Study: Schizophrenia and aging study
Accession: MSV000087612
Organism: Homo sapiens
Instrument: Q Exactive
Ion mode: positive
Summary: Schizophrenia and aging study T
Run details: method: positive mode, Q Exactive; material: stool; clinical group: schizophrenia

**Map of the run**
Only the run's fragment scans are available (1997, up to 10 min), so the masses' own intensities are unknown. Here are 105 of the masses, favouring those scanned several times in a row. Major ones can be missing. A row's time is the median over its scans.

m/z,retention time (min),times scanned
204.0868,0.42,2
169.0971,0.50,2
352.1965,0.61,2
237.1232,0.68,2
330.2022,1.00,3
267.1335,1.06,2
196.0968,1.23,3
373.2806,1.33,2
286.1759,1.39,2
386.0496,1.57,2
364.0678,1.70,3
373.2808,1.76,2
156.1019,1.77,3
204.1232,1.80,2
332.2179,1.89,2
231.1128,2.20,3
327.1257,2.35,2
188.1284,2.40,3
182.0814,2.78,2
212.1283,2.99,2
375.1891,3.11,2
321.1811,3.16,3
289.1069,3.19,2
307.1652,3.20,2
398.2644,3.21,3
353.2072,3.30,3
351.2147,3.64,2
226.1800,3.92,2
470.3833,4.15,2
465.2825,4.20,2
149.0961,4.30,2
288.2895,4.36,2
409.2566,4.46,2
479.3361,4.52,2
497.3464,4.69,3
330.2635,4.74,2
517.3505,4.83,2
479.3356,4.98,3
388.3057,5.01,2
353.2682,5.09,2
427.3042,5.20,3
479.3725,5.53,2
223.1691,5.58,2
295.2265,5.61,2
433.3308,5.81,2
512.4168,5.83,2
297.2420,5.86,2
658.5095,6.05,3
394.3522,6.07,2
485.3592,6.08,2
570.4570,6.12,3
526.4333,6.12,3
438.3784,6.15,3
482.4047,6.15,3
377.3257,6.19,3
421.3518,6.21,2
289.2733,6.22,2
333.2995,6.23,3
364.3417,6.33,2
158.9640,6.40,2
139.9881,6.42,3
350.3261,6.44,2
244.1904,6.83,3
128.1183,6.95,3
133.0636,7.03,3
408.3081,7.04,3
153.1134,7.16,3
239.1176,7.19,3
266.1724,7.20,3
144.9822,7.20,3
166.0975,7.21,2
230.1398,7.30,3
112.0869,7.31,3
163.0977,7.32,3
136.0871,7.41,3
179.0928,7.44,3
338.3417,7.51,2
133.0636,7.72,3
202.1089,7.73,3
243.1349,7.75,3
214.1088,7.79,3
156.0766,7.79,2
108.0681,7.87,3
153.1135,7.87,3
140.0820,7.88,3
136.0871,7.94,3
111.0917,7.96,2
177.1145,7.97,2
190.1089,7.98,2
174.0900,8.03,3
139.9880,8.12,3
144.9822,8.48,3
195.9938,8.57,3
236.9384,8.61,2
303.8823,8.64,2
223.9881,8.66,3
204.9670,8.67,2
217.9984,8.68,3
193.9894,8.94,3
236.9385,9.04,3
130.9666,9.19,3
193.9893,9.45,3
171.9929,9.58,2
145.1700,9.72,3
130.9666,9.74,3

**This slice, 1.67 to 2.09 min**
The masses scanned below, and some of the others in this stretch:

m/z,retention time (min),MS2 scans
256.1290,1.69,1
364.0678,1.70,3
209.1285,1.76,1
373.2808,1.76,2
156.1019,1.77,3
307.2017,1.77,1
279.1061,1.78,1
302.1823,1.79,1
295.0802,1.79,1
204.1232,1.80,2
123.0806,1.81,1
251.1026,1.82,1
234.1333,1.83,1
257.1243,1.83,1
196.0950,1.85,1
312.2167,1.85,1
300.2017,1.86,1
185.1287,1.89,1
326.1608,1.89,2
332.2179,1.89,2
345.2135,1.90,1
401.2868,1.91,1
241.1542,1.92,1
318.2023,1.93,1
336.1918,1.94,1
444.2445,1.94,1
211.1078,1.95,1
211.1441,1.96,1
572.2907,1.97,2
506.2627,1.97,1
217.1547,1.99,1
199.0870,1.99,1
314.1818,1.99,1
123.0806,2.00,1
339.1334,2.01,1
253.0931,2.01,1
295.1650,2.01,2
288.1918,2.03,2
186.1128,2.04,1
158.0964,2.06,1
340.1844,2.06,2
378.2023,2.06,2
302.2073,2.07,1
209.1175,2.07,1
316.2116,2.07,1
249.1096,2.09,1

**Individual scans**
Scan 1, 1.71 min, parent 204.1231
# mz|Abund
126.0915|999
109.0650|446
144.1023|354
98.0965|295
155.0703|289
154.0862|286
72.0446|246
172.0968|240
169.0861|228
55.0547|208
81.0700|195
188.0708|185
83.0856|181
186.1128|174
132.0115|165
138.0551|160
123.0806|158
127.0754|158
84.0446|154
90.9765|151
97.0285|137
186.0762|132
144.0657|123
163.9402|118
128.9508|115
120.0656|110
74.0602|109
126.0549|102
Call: The ion is C9H18NO4+. Confidence 0.99.
Peaks: 55.0547 = C4H7+; 72.0446 = C3H6NO+; 74.0602 = C3H8NO+; 81.0700 = C6H9+; 83.0856 = C6H11+; 84.0446 = C4H6NO+; 97.0285 = C5H5O2+; 98.0965 = C6H12N+; 109.0650 = C7H9O+; 120.0656 = C4H10NO3+; 123.0806 = C8H11O+; 126.0549 = C6H8NO2+; 126.0915 = C7H12NO+; 127.0754 = C7H11O2+; 138.0551 = C7H8NO2+; 144.0657 = C6H10NO3+; 144.1023 = C7H14NO2+; 154.0862 = C8H12NO2+; 155.0703 = C8H11O3+; 169.0861 = C9H13O3+; 172.0968 = C8H14NO3+; 186.1128 = C9H16NO3+

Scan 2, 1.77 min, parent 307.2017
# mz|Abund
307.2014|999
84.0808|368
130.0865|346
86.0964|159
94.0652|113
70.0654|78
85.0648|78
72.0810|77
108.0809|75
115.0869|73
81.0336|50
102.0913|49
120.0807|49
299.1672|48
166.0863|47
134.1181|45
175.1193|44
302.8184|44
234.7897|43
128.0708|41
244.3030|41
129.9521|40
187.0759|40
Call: Ion formula probably C17H27N2O3+. This spectrum alone may not be enough to confirm it. Confidence 0.71.
Peaks: 70.0654 = C4H8N+; 72.0810 = C4H10N+; 81.0336 = C5H5O+; 84.0808 = C5H10N+; 85.0648 = C5H9O+; 86.0964 = C5H12N+; 94.0652 = C6H8N+; 102.0913 = C5H12NO+; 108.0809 = C7H10N+; 115.0869 = C5H11N2O+; 120.0807 = C8H10N+; 128.0708 = C6H10NO2+; 130.0865 = C6H12NO2+; 134.1181 = C6H16NO2+; 166.0863 = C9H12NO2+; 307.2014 = precursor

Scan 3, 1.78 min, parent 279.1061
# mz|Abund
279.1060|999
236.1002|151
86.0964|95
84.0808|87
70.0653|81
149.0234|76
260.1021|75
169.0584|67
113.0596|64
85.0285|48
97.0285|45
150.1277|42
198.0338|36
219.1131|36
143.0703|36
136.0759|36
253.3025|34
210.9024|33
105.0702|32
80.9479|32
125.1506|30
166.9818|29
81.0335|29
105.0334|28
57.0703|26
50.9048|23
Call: Ion formula probably C10H16N4NaO4+. Confidence 0.53.
Peaks: 57.0703 = C4H9+; 70.0653 = C4H8N+; 81.0335 = C5H5O+; 84.0808 = C5H10N+; 85.0285 = C4H5O2+; 86.0964 = C5H12N+; 97.0285 = C5H5O2+; 105.0334 = C7H5O+; 105.0702 = C8H9+; 113.0596 = C6H9O2+; 136.0759 = C8H10NO+; 143.0703 = C7H11O3+; 149.0234 = C8H5O3+; 169.0584 = C5H10N2NaO3+; 236.1002 = C9H15N3NaO3+; 279.1060 = precursor

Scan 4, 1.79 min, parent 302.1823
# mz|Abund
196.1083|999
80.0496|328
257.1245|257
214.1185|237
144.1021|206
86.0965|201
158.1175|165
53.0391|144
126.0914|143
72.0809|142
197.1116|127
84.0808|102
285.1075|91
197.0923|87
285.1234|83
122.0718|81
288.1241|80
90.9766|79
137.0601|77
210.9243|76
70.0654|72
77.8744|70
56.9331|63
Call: Formula candidates: C12H24N5O4+ 0.43. Mass differences fit C2H7N to 257.1245. Fragments with one fitting formula: 158.1175 C8H16NO2+, 144.1021 C7H14NO2+, 126.0914 C7H12NO+, 122.0718 C6H8N3+, 86.0965 C5H12N+, 84.0808 C5H10N+, 80.0496 C5H6N+, 72.0809 C4H10N+, 70.0654 C4H8N+, 53.0391 C4H5+.

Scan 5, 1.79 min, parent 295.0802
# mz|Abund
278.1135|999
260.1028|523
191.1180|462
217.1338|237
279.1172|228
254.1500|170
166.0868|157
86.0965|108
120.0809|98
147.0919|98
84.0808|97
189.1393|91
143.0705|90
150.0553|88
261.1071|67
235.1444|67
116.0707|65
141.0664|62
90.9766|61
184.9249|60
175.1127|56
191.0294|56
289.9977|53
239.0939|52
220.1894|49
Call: Fragments with one fitting formula: 147.0919 C9H11N2+, 143.0705 C7H11O3+, 141.0664 C6H9N2O2+, 120.0809 C8H10N+, 116.0707 C5H10NO2+, 86.0965 C5H12N+, 84.0808 C5H10N+.

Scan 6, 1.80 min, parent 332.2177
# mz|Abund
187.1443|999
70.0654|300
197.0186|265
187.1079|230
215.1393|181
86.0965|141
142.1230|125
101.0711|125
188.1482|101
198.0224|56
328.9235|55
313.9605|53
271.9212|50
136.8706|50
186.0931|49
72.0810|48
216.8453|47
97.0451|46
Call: Ion C15H30N3O5+, likely [M+H]+ of C15H29N3O5; structure open. Confidence 0.94.
Peaks: 70.0654 = C4H8N+; 72.0810 = C4H10N+; 86.0965 = C5H12N+; 101.0711 = C4H9N2O+; 142.1230 = C8H16NO+; 187.1079 = C8H15N2O3+; 187.1443 = C9H19N2O2+; 215.1393 = C10H19N2O3+
Possible structures for C15H29N3O5 [M+H]+ (probability): 0.16 Thr-Leu-Val, CC(C)CC(NC(=O)C(N)C(C)O)C(=O)NC(C(=O)O)C(C)C; 0.11 Thr-Ile-Val, CCC(C)C(NC(=O)C(N)C(C)O)C(=O)NC(C(=O)O)C(C)C; 0.73 none of these

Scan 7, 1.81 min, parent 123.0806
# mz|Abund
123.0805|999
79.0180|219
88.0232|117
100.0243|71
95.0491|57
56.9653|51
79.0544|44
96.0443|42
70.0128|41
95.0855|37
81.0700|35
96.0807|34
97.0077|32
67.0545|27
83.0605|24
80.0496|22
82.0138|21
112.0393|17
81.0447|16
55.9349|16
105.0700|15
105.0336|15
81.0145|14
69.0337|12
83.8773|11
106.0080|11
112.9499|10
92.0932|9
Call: Ion C8H11O+, likely [M+H]+ of C8H10O; structure open. Confidence 0.94.
Peaks: 67.0545 = C5H7+; 69.0337 = C4H5O+; 79.0180 = C5H3O+; 79.0544 = C6H7+; 81.0700 = C6H9+; 95.0491 = C6H7O+; 95.0855 = C7H11+; 105.0700 = C8H9+; 123.0805 = precursor

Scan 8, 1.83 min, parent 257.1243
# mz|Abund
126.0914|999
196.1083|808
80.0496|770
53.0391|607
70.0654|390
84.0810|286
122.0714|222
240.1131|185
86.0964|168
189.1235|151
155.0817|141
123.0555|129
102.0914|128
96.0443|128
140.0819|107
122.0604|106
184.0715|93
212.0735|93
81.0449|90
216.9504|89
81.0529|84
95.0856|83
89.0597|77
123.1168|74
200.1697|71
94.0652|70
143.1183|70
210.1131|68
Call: Ion C10H17N4O4+, likely [M+H]+ of C10H16N4O4; structure open. Confidence 0.77.
Peaks: 53.0391 = C4H5+; 70.0654 = C4H8N+; 80.0496 = C5H6N+; 81.0449 = C4H5N2+; 84.0810 = C5H10N+; 86.0964 = C5H12N+; 89.0597 = C4H9O2+; 94.0652 = C6H8N+; 95.0856 = C7H11+; 96.0443 = C5H6NO+; 102.0914 = C5H12NO+; 122.0604 = C7H8NO+; 122.0714 = C6H8N3+; 123.0555 = C6H7N2O+; 126.0914 = C7H12NO+; 140.0819 = C6H10N3O+; 143.1183 = C7H15N2O+; 155.0817 = C7H11N2O2+; 184.0715 = C7H10N3O3+; 189.1235 = C8H17N2O3+; 196.1083 = C9H14N3O2+

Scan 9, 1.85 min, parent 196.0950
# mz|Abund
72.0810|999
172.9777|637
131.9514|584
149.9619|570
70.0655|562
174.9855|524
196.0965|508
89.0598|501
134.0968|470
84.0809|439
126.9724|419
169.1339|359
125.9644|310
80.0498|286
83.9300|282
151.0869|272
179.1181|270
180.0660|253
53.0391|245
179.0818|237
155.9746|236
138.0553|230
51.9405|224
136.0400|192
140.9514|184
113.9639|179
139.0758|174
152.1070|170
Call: Fragments with one fitting formula: 152.1070 C9H14NO+, 151.0869 C8H11N2O+, 138.0553 C7H8NO2+, 89.0598 C4H9O2+, 84.0809 C5H10N+, 72.0810 C4H10N+, 70.0655 C4H8N+, 53.0391 C4H5+.

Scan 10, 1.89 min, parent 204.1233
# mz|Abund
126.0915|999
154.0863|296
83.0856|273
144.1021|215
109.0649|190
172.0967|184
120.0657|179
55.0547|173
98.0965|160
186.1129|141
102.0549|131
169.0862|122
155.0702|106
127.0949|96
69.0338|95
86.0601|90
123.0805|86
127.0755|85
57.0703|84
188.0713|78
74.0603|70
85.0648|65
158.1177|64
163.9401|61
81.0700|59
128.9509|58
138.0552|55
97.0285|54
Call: The ion is C9H18NO4+. Confidence 0.99.
Peaks: 55.0547 = C4H7+; 57.0703 = C4H9+; 69.0338 = C4H5O+; 74.0603 = C3H8NO+; 81.0700 = C6H9+; 83.0856 = C6H11+; 85.0648 = C5H9O+; 86.0601 = C4H8NO+; 97.0285 = C5H5O2+; 98.0965 = C6H12N+; 102.0549 = C4H8NO2+; 109.0649 = C7H9O+; 120.0657 = C4H10NO3+; 123.0805 = C8H11O+; 126.0915 = C7H12NO+; 127.0755 = C7H11O2+; 138.0552 = C7H8NO2+; 144.1021 = C7H14NO2+; 154.0863 = C8H12NO2+; 155.0702 = C8H11O3+; 158.1177 = C8H16NO2+; 169.0862 = C9H13O3+; 172.0967 = C8H14NO3+; 186.1129 = C9H16NO3+

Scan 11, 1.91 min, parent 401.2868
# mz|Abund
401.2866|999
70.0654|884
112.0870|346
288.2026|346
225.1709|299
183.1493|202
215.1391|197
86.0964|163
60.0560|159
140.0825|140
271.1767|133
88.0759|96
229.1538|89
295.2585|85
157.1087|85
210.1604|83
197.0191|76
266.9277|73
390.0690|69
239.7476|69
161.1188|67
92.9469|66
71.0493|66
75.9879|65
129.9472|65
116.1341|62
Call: [M+H]+ of C18H36N6O4; a weak lead is Arg-Ile-Ile, CCC(C)C(NC(=O)C(NC(=O)C(N)CCCN=C(N)N)C(C)CC)C(=O)O or something close to it. Confidence 0.52. Likely class: Polypeptides.
Peaks: 70.0654 = C4H8N+; 71.0493 = C4H7O+; 86.0964 = C5H12N+; 88.0759 = C4H10NO+; 112.0870 = C5H10N3+; 140.0825 = C6H10N3O+; 157.1087 = C6H13N4O+; 183.1493 = C10H19N2O+; 210.1604 = C11H20N3O+; 215.1391 = C10H19N2O3+; 225.1709 = C11H21N4O+; 229.1538 = C11H21N2O3+; 271.1767 = C12H23N4O3+; 288.2026 = C12H26N5O3+; 401.2866 = precursor
Possible structures for C18H36N6O4 [M+H]+ (probability): 0.10 Arg-Ile-Ile, CCC(C)C(NC(=O)C(NC(=O)C(N)CCCN=C(N)N)C(C)CC)C(=O)O; 0.05 Arg-Leu-Leu, CC(C)CC(NC(=O)C(CC(C)C)NC(=O)C(N)CCCN=C(N)N)C(=O)O; 0.04 Arg-Leu-Ile, CCC(C)C(NC(=O)C(CC(C)C)NC(=O)C(N)CCCN=C(N)N)C(=O)O; 0.81 none of these

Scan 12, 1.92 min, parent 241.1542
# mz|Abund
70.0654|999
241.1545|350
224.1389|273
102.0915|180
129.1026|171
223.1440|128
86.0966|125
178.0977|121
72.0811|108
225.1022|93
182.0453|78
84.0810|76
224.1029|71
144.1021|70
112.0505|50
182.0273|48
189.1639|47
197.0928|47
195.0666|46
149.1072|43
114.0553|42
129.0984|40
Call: The ion is C12H21N2O3+. Confidence 0.98. Likely class: Carboxylic acids and derivatives.
Peaks: 70.0654 = C4H8N+; 72.0811 = C4H10N+; 84.0810 = C5H10N+; 86.0966 = C5H12N+; 102.0915 = C5H12NO+; 114.0553 = C5H8NO2+; 129.1026 = C6H13N2O+; 144.1021 = C7H14NO2+; 149.1072 = C9H13N2+; 197.0928 = C9H13N2O3+; 223.1440 = C12H19N2O2+; 241.1545 = precursor

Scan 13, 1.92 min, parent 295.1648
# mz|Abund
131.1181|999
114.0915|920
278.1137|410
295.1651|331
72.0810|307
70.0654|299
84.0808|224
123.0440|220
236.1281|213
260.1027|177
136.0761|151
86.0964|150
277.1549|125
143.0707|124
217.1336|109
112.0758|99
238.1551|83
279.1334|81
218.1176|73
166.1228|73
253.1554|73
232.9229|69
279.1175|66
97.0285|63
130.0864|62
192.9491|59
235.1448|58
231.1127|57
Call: Ion C15H23N2O4+, likely [M+H]+ of C15H22N2O4; structure open. Confidence 0.91.
Peaks: 70.0654 = C4H8N+; 72.0810 = C4H10N+; 84.0808 = C5H10N+; 86.0964 = C5H12N+; 97.0285 = C5H5O2+; 112.0758 = C6H10NO+; 114.0915 = C6H12NO+; 123.0440 = C7H7O2+; 130.0864 = C6H12NO2+; 131.1181 = C6H15N2O+; 136.0761 = C8H10NO+; 143.0707 = C7H11O3+; 166.1228 = C10H16NO+; 217.1336 = C13H17N2O+; 218.1176 = C13H16NO2+; 231.1127 = C13H15N2O2+; 235.1448 = C13H19N2O2+; 236.1281 = C13H18NO3+; 253.1554 = C13H21N2O3+; 277.1549 = C15H21N2O3+; 279.1334 = C14H19N2O4+; 295.1651 = precursor
Possible structures for C15H22N2O4 [M+H]+ (probability): 0.14 CC(=O)NCCCCNC(=O)CCc1ccc(O)c(O)c1 (in silico); 0.04 2-(6-aminohexanoylamino)-3-(4-hydroxyphenyl)propanoic acid, NCCCCCC(=O)NC(Cc1ccc(O)cc1)C(=O)O; 0.82 none of these

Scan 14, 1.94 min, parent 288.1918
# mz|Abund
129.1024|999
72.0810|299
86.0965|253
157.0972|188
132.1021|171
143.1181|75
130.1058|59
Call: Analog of ValylIsoleucine (CCC(C)C(NC(=O)C(N)C(C)C)C(=O)O); mass difference +57.0215, +C2H3NO. Ion C13H26N3O4+, neutral C13H25N3O4. The formula is firmer than the structure.
Peaks: 72.0810 = C4H10N+; 86.0965 = C5H12N+; 129.1024 = C6H13N2O+; 132.1021 = C6H14NO2+; 143.1181 = C7H15N2O+

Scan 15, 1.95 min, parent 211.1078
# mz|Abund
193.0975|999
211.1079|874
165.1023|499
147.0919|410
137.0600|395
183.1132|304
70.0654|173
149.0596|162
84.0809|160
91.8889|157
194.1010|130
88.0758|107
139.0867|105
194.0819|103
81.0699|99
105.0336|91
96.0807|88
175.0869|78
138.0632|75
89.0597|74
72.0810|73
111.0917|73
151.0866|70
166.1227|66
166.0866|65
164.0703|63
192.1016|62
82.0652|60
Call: Ion C10H15N2O3+, likely [M+H]+ of C10H14N2O3; structure open. Confidence 0.82.
Peaks: 70.0654 = C4H8N+; 72.0810 = C4H10N+; 81.0699 = C6H9+; 82.0652 = C5H8N+; 84.0809 = C5H10N+; 88.0758 = C4H10NO+; 89.0597 = C4H9O2+; 96.0807 = C6H10N+; 105.0336 = C7H5O+; 111.0917 = C6H11N2+; 137.0600 = C8H9O2+; 139.0867 = C7H11N2O+; 147.0919 = C9H11N2+; 149.0596 = C9H9O2+; 151.0866 = C8H11N2O+; 164.0703 = C9H10NO2+; 165.1023 = C9H13N2O+; 166.0866 = C9H12NO2+; 175.0869 = C10H11N2O+; 183.1132 = C9H15N2O2+; 193.0975 = C10H13N2O2+; 194.0819 = C10H12NO3+; 211.1079 = precursor
Possible structures for C10H14N2O3 [M+H]+ (probability): 0.09 Pelopurin A, O=C1C2CCCN2C(=O)C2(O)CCCN12; 0.04 Cyclic-Pro-hyp, O=C1C2CC(O)CN2C(=O)C2CCCN12; 0.03 2-amino-N-[2-(3,4-dihydroxyphenyl)ethyl]acetamide, NCC(=O)NCCc1ccc(O)c(O)c1; 0.84 none of these

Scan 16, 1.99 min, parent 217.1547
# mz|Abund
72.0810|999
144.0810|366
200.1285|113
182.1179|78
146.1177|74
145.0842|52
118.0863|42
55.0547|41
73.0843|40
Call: Ion C10H21N2O3+, likely [M+H]+ of C10H20N2O3; structure open. Confidence 0.99. Likely class: Carboxylic acids and derivatives.
Peaks: 55.0547 = C4H7+; 72.0810 = C4H10N+; 118.0863 = C5H12NO2+; 146.1177 = C7H16NO2+; 182.1179 = C10H16NO2+; 200.1285 = C10H18NO3+

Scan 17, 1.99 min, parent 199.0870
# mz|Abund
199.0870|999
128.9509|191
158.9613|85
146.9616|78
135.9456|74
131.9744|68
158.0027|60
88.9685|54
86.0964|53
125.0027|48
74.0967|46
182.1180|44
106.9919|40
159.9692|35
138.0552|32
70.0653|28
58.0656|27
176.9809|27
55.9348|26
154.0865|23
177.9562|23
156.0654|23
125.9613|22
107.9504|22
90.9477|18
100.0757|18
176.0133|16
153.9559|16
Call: Fragments with one fitting formula: 58.0656 C3H8N+.

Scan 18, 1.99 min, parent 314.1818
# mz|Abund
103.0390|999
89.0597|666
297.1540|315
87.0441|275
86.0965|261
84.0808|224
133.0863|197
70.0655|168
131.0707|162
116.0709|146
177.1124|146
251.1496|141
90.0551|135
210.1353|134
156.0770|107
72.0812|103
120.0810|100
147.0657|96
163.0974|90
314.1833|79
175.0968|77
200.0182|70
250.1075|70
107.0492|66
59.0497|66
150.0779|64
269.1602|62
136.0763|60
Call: Ion formula probably C13H24N5O4+. Confidence 0.53.
Peaks: 59.0497 = C3H7O+; 70.0655 = C4H8N+; 72.0812 = C4H10N+; 84.0808 = C5H10N+; 86.0965 = C5H12N+; 87.0441 = C4H7O2+; 89.0597 = C4H9O2+; 90.0551 = C3H8NO2+; 103.0390 = C4H7O3+; 107.0492 = C7H7O+; 116.0709 = C5H10NO2+; 120.0810 = C8H10N+; 131.0707 = C6H11O3+; 133.0863 = C6H13O3+; 136.0763 = C8H10NO+; 150.0779 = C6H8N5+; 156.0770 = C6H10N3O2+; 175.0968 = C8H15O4+; 177.1124 = C8H17O4+; 210.1353 = C9H16N5O+; 251.1496 = C12H19N4O2+; 269.1602 = C12H21N4O3+; 314.1833 = precursor

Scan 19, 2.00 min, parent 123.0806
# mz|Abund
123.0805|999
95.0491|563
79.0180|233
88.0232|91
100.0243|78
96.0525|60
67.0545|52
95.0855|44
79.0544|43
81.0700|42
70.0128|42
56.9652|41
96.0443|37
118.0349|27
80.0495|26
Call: Ion C8H11O+, likely [M+H]+ of C8H10O; structure open. Confidence 0.93.
Peaks: 67.0545 = C5H7+; 79.0180 = C5H3O+; 79.0544 = C6H7+; 81.0700 = C6H9+; 95.0491 = C6H7O+; 95.0855 = C7H11+; 123.0805 = precursor

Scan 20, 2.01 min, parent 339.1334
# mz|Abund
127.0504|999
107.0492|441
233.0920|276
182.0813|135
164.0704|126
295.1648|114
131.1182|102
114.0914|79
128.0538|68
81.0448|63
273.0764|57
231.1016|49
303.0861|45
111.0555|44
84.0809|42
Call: Ion C19H19N2O4+, likely [M+H]+ of C19H18N2O4; structure open. Confidence 0.79.
Peaks: 81.0448 = C4H5N2+; 84.0809 = C5H10N+; 107.0492 = C7H7O+; 111.0555 = C5H7N2O+; 114.0914 = C6H12NO+; 127.0504 = C5H7N2O2+; 164.0704 = C9H10NO2+; 182.0813 = C9H12NO3+; 231.1016 = C14H15O3+; 233.0920 = C12H13N2O3+

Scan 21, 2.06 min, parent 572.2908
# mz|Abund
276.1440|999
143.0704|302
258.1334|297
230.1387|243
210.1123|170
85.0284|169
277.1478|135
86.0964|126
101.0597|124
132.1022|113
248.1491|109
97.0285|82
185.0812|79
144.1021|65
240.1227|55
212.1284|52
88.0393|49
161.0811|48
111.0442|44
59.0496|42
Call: Ion formula probably C24H46NO14+. Confidence 0.75.
Peaks: 59.0496 = C3H7O+; 85.0284 = C4H5O2+; 86.0964 = C5H12N+; 88.0393 = C3H6NO2+; 97.0285 = C5H5O2+; 101.0597 = C5H9O2+; 111.0442 = C6H7O2+; 132.1022 = C6H14NO2+; 143.0704 = C7H11O3+; 144.1021 = C7H14NO2+; 161.0811 = C7H13O4+; 185.0812 = C9H13O4+; 210.1123 = C11H16NO3+; 212.1284 = C11H18NO3+; 230.1387 = C11H20NO4+; 240.1227 = C12H18NO4+; 248.1491 = C11H22NO5+; 258.1334 = C12H20NO5+; 276.1440 = C12H22NO6+

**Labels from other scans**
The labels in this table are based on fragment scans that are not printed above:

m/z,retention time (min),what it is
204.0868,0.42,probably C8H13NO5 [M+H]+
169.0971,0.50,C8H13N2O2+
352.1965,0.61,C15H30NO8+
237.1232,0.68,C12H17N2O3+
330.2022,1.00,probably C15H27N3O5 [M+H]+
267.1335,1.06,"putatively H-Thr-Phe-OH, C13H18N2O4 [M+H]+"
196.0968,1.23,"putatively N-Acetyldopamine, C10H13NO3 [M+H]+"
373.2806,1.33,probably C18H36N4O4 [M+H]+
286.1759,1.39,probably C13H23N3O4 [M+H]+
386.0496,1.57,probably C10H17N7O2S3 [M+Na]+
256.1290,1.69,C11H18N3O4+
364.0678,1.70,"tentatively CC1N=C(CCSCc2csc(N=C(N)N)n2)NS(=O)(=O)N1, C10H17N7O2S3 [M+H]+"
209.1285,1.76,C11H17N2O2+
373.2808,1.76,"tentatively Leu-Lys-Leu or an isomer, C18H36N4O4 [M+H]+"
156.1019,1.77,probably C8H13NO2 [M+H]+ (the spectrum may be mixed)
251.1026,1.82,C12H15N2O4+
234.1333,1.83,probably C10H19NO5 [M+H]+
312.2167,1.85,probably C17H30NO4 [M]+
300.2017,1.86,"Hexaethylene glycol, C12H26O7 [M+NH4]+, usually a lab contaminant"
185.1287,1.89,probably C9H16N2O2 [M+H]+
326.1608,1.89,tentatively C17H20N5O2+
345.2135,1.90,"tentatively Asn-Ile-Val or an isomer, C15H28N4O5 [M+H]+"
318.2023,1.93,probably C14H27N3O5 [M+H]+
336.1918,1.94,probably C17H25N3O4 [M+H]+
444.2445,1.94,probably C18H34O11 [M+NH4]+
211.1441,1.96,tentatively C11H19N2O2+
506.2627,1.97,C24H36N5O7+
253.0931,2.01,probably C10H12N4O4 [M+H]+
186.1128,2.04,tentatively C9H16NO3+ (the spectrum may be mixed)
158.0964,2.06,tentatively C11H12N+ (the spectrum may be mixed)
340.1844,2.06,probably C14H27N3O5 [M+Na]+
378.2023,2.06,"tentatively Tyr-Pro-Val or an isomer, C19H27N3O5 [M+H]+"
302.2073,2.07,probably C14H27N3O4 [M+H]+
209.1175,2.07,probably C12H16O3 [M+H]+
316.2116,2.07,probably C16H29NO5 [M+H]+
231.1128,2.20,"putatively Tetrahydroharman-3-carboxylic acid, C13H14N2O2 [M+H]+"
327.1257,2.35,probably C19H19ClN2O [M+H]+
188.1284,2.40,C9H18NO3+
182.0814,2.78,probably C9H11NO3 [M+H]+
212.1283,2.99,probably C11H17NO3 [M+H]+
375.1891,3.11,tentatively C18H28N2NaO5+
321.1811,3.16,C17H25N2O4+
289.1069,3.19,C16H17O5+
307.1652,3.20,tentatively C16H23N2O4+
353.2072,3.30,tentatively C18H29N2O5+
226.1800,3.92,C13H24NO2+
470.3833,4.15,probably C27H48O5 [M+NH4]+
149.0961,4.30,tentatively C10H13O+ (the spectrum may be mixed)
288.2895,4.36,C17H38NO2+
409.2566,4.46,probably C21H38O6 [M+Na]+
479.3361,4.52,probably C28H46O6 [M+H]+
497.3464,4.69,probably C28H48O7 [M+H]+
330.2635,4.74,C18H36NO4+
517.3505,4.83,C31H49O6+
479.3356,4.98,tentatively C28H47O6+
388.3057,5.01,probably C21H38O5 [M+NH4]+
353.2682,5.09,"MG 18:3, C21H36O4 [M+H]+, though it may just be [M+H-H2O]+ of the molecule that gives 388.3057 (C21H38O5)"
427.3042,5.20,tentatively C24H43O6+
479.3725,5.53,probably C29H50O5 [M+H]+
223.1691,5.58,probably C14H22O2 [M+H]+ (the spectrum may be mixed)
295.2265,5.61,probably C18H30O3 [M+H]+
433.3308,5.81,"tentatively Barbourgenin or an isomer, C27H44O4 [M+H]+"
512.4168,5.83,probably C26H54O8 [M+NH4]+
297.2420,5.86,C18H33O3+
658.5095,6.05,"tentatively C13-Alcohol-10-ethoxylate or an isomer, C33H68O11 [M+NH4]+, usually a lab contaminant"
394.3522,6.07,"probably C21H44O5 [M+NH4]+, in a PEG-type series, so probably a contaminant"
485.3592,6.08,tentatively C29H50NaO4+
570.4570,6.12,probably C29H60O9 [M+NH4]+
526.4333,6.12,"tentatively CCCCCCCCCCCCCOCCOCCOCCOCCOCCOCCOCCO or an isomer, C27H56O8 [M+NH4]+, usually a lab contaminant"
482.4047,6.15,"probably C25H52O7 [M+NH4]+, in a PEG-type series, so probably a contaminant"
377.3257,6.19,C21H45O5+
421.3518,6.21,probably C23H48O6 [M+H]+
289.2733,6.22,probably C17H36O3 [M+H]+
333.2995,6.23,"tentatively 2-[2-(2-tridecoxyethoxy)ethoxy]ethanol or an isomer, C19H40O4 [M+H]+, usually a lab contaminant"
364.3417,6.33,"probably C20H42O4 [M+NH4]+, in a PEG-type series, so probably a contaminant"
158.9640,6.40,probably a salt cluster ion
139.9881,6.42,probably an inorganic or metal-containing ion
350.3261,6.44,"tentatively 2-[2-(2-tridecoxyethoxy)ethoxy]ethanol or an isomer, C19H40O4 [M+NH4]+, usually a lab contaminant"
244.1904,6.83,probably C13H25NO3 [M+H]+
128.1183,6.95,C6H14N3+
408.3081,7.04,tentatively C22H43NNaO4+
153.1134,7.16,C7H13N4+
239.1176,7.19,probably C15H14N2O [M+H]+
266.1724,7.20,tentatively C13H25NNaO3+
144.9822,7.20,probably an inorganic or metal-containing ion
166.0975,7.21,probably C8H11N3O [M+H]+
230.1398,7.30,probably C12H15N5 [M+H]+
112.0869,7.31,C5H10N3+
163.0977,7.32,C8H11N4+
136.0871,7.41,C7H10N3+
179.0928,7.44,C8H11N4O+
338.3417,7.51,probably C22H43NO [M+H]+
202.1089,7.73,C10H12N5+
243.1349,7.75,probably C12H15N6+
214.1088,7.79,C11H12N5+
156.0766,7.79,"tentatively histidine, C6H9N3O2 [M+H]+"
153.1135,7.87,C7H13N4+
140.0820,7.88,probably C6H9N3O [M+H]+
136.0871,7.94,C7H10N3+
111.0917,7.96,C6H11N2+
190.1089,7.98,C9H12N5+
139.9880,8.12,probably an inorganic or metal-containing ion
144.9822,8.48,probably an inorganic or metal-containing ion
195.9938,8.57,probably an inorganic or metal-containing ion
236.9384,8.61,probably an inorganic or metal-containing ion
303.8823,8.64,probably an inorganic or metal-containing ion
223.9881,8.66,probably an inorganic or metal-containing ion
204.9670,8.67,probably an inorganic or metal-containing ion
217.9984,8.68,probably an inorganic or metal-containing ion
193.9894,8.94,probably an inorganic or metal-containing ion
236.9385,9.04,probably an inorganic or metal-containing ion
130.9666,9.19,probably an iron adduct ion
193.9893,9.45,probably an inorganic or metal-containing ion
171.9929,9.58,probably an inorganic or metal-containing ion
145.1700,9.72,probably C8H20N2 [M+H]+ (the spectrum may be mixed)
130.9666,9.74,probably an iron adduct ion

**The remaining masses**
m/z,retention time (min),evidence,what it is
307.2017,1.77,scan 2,tentatively C17H27N2O3+
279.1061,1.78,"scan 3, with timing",probably [M+Na]+ of the molecule that gives 257.1243 (C10H16N4O4)
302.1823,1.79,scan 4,no label
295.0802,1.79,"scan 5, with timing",probably [M+K]+ of the molecule that gives 257.1243 (C10H16N4O4)
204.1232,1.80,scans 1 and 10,C9H18NO4+
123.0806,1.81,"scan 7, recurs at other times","probably C8H10O [M+H]+ (perhaps background, or a peak's tail)"
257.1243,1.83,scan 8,probably C10H16N4O4 [M+H]+
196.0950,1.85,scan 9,no label
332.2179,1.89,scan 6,probably C15H29N3O5 [M+H]+
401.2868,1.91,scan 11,"tentatively Arg-Ile-Ile or an isomer, C18H36N6O4 [M+H]+"
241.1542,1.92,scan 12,C12H21N2O3+
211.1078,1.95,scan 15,probably C10H14N2O3 [M+H]+
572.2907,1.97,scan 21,tentatively C24H46NO14+
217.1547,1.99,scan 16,probably C10H20N2O3 [M+H]+
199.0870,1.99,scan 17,no label
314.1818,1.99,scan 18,tentatively C13H24N5O4+
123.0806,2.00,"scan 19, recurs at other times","probably C8H10O [M+H]+ (perhaps background, or a peak's tail)"
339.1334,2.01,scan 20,probably C19H18N2O4 [M+H]+
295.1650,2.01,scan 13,probably C15H22N2O4 [M+H]+
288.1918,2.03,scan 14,C13H26N3O4+
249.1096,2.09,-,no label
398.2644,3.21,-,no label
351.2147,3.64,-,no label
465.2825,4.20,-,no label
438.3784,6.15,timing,probably [M+NH4]+ of the molecule that gives 421.3518 (C23H48O6)
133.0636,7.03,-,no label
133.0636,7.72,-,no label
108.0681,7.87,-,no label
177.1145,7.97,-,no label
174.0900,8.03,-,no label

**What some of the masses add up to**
- At 1.83 min, 3 masses probably come from one molecule, C10H16N4O4: 257.1243 [M+H]+, 279.1061 [M+Na]+ and 295.0802 [M+K]+.
- At 6.21 min, 2 masses probably come from one molecule, C23H48O6: 421.3518 [M+H]+ and 438.3784 [M+NH4]+.